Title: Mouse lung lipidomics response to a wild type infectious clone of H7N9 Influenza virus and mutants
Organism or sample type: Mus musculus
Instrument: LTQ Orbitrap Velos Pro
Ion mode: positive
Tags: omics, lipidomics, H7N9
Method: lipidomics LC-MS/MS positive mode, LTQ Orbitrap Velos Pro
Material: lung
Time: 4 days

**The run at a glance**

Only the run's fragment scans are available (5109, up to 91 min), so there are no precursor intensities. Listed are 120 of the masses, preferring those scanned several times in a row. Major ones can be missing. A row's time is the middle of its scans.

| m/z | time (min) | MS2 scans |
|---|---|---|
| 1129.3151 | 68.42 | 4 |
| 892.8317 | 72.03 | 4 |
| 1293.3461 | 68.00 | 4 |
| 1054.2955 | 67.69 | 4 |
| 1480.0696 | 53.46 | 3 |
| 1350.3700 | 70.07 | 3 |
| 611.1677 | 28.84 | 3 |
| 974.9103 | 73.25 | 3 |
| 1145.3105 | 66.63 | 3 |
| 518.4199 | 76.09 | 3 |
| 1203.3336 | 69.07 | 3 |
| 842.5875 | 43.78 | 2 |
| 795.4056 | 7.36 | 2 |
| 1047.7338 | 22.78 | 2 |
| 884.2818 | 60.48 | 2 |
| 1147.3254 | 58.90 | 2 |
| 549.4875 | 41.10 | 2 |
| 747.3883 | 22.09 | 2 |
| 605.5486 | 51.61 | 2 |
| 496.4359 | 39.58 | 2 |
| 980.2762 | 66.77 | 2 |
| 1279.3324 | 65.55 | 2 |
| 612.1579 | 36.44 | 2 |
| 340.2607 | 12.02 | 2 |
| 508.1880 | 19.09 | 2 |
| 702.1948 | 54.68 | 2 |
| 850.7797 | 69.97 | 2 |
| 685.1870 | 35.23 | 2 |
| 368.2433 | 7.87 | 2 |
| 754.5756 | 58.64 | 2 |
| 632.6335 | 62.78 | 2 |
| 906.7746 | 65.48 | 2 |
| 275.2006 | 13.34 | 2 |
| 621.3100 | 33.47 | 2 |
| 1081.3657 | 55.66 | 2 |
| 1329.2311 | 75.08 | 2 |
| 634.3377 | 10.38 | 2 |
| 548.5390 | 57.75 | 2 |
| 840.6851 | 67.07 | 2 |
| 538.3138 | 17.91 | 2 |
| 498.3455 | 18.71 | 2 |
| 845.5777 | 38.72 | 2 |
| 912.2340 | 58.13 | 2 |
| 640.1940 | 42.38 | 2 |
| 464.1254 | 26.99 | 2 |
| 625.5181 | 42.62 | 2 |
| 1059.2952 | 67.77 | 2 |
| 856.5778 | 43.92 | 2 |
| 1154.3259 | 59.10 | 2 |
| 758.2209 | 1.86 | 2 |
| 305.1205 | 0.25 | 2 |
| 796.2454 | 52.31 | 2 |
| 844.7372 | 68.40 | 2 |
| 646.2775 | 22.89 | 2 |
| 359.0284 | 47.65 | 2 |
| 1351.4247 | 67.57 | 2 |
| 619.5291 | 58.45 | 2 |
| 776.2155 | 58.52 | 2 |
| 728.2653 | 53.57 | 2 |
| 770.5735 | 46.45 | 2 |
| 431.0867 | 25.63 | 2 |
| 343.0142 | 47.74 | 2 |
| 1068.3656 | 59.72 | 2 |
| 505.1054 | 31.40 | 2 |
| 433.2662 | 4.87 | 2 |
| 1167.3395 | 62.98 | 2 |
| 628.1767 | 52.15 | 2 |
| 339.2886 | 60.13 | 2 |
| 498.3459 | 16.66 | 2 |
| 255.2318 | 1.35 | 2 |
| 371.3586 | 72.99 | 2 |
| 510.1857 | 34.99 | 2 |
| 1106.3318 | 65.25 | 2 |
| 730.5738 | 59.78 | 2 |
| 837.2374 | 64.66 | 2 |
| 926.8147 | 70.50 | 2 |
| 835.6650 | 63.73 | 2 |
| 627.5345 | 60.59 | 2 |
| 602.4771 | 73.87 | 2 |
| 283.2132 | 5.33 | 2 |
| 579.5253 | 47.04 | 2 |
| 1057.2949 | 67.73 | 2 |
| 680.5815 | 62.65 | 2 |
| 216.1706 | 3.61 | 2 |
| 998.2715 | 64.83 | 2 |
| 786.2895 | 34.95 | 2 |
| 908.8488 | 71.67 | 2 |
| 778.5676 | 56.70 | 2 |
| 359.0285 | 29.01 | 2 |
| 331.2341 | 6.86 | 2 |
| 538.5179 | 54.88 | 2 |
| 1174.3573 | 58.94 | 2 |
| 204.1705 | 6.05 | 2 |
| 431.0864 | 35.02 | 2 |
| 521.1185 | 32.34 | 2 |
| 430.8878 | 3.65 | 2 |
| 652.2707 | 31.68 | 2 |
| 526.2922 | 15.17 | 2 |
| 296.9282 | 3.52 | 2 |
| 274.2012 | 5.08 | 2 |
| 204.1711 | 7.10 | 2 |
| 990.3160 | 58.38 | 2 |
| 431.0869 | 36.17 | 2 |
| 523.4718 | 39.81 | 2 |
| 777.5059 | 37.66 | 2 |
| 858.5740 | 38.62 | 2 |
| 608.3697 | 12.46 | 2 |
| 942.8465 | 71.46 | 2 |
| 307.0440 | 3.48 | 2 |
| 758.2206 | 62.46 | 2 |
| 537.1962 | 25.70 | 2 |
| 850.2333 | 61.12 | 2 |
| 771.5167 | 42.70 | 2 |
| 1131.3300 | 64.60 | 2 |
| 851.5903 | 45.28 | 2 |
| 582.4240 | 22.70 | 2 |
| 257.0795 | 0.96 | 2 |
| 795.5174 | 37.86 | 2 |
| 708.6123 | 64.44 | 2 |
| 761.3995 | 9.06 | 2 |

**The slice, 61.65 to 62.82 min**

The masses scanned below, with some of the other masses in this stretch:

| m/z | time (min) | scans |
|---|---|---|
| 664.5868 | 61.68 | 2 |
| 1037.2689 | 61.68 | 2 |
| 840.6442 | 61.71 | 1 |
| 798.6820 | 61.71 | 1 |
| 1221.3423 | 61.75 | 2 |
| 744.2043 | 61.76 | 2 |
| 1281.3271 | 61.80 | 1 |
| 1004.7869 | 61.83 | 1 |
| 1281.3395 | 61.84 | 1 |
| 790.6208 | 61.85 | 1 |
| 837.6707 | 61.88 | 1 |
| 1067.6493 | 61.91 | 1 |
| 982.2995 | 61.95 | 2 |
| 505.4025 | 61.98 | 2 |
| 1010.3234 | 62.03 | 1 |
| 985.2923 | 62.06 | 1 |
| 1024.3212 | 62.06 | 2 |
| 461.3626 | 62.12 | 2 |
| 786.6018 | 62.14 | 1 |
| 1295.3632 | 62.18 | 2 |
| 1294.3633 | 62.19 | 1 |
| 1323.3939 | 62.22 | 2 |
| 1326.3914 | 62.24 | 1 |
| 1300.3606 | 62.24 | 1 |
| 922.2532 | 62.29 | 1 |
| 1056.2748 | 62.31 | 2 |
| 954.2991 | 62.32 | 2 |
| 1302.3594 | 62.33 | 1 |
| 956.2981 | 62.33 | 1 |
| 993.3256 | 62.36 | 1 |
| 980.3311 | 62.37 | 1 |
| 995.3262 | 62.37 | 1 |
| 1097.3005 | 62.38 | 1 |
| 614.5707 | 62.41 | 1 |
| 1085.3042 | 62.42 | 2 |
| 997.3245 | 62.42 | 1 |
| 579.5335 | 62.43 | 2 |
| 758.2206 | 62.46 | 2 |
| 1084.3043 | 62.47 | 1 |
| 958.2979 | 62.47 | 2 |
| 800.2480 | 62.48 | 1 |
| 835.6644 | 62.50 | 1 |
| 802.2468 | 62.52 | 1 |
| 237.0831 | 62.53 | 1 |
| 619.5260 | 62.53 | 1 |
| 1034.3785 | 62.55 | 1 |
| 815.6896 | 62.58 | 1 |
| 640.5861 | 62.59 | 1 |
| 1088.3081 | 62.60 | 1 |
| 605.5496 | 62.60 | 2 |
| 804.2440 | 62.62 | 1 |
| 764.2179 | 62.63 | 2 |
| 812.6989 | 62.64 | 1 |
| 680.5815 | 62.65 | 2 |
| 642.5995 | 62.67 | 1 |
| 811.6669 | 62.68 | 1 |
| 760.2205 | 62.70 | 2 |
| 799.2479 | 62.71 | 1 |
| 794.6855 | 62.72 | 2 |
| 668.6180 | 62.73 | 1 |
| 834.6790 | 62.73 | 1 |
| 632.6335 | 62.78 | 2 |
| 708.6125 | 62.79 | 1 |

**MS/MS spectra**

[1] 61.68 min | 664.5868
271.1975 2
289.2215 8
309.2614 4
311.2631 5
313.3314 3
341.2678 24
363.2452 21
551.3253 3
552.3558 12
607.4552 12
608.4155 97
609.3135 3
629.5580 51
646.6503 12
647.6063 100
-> Ion formula probably C41H78NO5+. Much of the strong signal is not assigned to this ion.

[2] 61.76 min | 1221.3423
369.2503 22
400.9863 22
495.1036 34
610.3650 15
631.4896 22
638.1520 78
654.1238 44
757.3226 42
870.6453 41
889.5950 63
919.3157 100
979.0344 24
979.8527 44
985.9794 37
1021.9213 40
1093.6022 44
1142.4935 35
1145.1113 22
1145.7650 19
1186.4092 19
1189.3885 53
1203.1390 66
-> Ion formula probably C62H61O26+. Much of the strong signal is not assigned to this ion.

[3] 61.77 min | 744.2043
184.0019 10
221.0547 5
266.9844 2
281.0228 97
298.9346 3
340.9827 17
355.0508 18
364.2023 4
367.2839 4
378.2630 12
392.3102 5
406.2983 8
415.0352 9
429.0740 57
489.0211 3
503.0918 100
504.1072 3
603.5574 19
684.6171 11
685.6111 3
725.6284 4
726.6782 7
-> Reads as siloxane background ion. A better scan would help confirm this. Confidence 0.93.

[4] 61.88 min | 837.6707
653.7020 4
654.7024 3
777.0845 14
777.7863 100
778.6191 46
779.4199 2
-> Ion formula probably C47H93N2NaO6P+. The selected precursor is its M+2 isotope peak.

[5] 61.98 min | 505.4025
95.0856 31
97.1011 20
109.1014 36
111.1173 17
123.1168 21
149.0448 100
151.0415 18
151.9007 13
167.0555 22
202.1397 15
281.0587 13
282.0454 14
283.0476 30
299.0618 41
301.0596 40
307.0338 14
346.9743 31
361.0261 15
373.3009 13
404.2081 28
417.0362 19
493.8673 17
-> Small ions: 149.0448 C5H9O5+, 123.1168 C9H15+, 111.1173 C8H15+, 109.1014 C8H13+, 97.1011 C7H13+, 95.0856 C7H11+. Formula: undetermined. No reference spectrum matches.

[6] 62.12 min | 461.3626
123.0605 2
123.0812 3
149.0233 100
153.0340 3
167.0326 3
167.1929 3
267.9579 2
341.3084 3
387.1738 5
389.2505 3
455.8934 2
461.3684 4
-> C29H49O4+; most likely C29H48O4 as [M+H]+. No structure assigned. Confidence 0.86. Likely class: Benzene and substituted derivatives. A better scan would help confirm this.
Fragment ions: 149.0233 C8H5O3+
Ranked candidates for C29H48O4 [M+H]+: 1-O-decyl 2-O-undecyl benzene-1,2-dicarboxylate, CCCCCCCCCCCOC(=O)c1ccccc1C(=O)OCCCCCCCCCC: 13%; 2-henicosoxycarbonylbenzoic acid, CCCCCCCCCCCCCCCCCCCCCOC(=O)c1ccccc1C(=O)O: 8%; something else: 79%

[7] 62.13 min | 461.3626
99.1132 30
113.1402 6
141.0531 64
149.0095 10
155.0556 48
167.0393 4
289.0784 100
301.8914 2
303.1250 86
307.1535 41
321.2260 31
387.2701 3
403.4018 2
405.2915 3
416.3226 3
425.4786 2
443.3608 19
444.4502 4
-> Ion formula probably C29H49O4+. A better scan would help confirm this. Much of the strong signal is not assigned to this ion.

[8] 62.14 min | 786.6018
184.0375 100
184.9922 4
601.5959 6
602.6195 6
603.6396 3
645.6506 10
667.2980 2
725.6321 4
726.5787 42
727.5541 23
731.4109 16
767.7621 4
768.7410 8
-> Ion formula probably C44H85NO8P+. A better scan would help confirm this. Confidence 0.73.
Fragment ions: 727.5541 C41H78NO7P+•; 726.5787 C42H81NO6P+ (C2H4O2 lost); 184.0375 C4H11NO5P+

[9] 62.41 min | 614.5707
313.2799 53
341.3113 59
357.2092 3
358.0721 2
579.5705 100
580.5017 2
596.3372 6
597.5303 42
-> Ion formula probably C37H76NO5+. A better scan would help confirm this. Much of the strong signal is not assigned to this ion.

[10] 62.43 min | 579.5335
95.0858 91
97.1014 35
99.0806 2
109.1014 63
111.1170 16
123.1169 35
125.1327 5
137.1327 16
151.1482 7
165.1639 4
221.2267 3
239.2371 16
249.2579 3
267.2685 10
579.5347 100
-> Composition C37H71O4+; not identified further. Confidence 1.00. Likely class: Glycerolipids.
Fragment ions: 579.5347 precursor; 267.2685 C18H35O+; 239.2371 C16H31O+; 165.1639 C12H21+; 151.1482 C11H19+; 137.1327 C10H17+; 125.1327 C9H17+; 123.1169 C9H15+; 111.1170 C8H15+; 109.1014 C8H13+; 97.1014 C7H13+; 95.0858 C7H11+

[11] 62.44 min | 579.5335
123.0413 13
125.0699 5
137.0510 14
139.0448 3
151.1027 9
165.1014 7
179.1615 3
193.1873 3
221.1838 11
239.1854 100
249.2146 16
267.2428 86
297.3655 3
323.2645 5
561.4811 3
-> Composition C37H71O4+; not identified further. A better scan would help confirm this.

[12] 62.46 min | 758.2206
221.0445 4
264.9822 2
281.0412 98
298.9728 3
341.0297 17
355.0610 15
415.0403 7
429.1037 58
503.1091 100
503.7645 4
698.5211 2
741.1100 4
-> Reads as siloxane background ion. A better scan would help confirm this. Confidence 0.93.

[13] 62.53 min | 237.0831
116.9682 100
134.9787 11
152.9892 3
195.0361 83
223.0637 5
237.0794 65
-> Reads as inorganic or metal-containing ion. Confidence 0.93.

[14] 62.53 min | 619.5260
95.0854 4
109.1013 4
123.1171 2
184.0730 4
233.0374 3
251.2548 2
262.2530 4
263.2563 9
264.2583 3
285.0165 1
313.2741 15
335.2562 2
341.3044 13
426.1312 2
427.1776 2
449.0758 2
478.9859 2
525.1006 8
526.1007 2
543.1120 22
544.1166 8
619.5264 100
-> Composition C37H72NaO5+; not identified further.

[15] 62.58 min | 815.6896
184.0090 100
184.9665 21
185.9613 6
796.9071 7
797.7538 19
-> Ion formula probably C47H94N2O6P+. The selected precursor is its M+2 isotope peak.

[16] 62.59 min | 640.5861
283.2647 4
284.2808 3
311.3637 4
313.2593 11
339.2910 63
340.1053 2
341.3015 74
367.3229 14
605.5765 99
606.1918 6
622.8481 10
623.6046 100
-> Composition C39H78NO5+; not identified further.

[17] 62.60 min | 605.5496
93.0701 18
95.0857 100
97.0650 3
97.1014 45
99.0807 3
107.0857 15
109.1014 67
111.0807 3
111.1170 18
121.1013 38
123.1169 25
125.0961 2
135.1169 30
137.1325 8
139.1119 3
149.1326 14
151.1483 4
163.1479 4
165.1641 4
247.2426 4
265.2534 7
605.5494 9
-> C39H73O4+; most likely C39H74O5 as [M+H-H2O]+. No structure assigned. Confidence 0.95. Likely class: Glycerolipids.
Fragment ions: 605.5494 precursor; 265.2534 C18H33O+; 247.2426 C18H31+; 163.1479 C12H19+; 151.1483 C11H19+; 149.1326 C11H17+; 137.1325 C10H17+; 135.1169 C10H15+; 123.1169 C9H15+; 121.1013 C9H13+; 111.1170 C8H15+; 109.1014 C8H13+; 107.0857 C8H11+; 97.1014 C7H13+; 95.0857 C7H11+; 93.0701 C7H9+

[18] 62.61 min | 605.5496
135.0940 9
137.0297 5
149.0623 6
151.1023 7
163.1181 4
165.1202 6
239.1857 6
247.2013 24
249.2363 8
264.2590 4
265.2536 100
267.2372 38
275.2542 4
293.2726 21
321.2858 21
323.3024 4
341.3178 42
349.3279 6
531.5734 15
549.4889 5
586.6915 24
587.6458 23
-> Ion formula probably C39H73O4+.

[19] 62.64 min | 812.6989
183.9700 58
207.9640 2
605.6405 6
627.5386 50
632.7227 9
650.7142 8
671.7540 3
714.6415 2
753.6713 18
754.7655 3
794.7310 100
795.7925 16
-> Ion formula probably C48H94NO8+. A better scan would help confirm this. Much of the strong signal is not assigned to this ion.

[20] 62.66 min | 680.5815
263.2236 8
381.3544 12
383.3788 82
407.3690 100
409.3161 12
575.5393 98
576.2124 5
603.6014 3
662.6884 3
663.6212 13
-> Composition C41H78NO6+; not identified further. A better scan would help confirm this.

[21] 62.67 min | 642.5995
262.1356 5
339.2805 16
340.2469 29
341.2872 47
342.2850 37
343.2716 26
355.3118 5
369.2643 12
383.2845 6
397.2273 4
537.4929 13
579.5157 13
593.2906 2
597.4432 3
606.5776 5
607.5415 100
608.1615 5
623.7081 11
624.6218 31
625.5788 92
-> Ion formula probably C39H80NO5+. A better scan would help confirm this.

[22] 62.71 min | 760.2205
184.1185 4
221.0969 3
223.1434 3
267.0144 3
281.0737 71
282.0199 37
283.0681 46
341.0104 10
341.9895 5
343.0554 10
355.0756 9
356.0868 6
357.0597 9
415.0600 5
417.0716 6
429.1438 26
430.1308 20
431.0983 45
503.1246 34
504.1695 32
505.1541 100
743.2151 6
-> Reads as siloxane background ion. A better scan would help confirm this. Confidence 0.93.

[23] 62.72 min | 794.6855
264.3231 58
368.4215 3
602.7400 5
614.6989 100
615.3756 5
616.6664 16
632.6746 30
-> Composition C48H92NO7+; not identified further. A better scan would help confirm this.

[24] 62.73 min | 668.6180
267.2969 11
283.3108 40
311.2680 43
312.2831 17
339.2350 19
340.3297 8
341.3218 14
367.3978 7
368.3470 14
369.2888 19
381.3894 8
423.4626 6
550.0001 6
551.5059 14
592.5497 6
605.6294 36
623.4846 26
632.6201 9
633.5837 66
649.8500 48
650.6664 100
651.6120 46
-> Ion formula probably C41H82NO5+.

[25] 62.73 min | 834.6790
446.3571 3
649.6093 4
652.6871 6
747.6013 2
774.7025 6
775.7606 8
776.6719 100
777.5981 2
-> Tentatively the lipid HexCer 42:1;O2 (C48H93NO8, [M+Na]+). Another ion of the same compound would help confirm this. Confidence 0.55.
Fragment ions: 776.6719 C46H91NNaO6+ (C2H2O2 lost)

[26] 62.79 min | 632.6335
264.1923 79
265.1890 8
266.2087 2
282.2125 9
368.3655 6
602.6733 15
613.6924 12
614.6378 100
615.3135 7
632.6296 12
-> Composition C42H82NO2+; not identified further. A better scan would help confirm this. Much of the strong signal is not assigned to this ion.

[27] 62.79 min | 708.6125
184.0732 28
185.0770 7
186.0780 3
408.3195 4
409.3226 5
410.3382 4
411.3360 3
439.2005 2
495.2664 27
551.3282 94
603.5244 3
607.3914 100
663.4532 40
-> Ion formula probably C43H82NO6+. This spectrum alone may not be enough to confirm it. Much of the strong signal is not assigned to this ion.

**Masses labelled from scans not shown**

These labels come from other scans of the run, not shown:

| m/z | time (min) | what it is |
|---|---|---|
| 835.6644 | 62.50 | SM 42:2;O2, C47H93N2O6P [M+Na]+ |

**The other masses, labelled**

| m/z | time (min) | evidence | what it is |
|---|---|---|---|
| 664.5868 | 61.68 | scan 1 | tentatively C41H78NO5+ (the spectrum may be mixed) |
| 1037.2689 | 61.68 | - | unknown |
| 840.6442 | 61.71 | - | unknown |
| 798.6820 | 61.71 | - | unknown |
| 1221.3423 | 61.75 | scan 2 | tentatively C62H61O26+ (the spectrum may be mixed) |
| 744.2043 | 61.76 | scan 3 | probably a siloxane background ion |
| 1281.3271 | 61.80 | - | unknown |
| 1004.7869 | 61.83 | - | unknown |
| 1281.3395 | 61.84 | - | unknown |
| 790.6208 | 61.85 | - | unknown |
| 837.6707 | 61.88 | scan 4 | perhaps an isotope peak of C47H93N2NaO6P+ |
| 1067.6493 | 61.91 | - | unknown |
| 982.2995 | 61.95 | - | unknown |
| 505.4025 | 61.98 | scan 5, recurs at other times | unknown (perhaps background, or a peak's tail) |
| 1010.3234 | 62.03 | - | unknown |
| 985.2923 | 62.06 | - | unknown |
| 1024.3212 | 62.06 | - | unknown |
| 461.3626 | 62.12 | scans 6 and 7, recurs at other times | probably C29H48O4 [M+H]+ (perhaps background, or a peak's tail) |
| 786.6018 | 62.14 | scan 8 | tentatively C44H85NO8P+ |
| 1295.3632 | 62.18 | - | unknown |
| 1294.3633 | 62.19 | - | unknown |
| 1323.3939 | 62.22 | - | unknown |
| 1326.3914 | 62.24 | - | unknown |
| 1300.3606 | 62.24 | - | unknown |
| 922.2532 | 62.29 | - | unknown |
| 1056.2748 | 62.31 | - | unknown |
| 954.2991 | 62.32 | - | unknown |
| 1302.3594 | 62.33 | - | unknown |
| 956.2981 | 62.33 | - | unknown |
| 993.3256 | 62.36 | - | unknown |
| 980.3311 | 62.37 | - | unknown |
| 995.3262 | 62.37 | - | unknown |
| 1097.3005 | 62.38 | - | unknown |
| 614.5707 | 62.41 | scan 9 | tentatively C37H76NO5+ (the spectrum may be mixed) |
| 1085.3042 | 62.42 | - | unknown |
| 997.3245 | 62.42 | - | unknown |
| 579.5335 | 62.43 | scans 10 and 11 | C37H71O4+ |
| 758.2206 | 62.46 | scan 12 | probably a siloxane background ion |
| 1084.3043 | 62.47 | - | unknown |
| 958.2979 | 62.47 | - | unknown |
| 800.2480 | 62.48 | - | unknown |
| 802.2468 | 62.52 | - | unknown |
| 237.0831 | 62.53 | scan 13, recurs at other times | probably an inorganic or metal-containing ion (perhaps background, or a peak's tail) |
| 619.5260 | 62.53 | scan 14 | probably C37H72NaO5+ |
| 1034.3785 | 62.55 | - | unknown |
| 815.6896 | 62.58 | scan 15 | perhaps an isotope peak of C47H94N2O6P+ |
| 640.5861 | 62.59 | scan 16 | probably C39H78NO5+ |
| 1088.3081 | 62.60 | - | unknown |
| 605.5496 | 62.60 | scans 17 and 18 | probably C39H74O5 [M+H-H2O]+ |
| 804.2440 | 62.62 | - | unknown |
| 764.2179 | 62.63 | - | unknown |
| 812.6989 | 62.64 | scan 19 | tentatively C48H94NO8+ (the spectrum may be mixed) |
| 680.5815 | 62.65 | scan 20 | probably C41H78NO6+ |
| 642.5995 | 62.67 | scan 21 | tentatively C39H80NO5+ |
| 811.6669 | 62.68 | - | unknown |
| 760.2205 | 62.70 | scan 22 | probably a siloxane background ion |
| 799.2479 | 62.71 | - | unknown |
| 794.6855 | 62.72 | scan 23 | probably C48H92NO7+ |
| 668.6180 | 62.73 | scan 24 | tentatively C41H82NO5+ |
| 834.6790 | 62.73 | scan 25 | tentatively HexCer 42:1;O2, C48H93NO8 [M+Na]+ |
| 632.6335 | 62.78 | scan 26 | probably C42H82NO2+ (the spectrum may be mixed) |
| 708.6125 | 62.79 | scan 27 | tentatively C43H82NO6+ (the spectrum may be mixed) |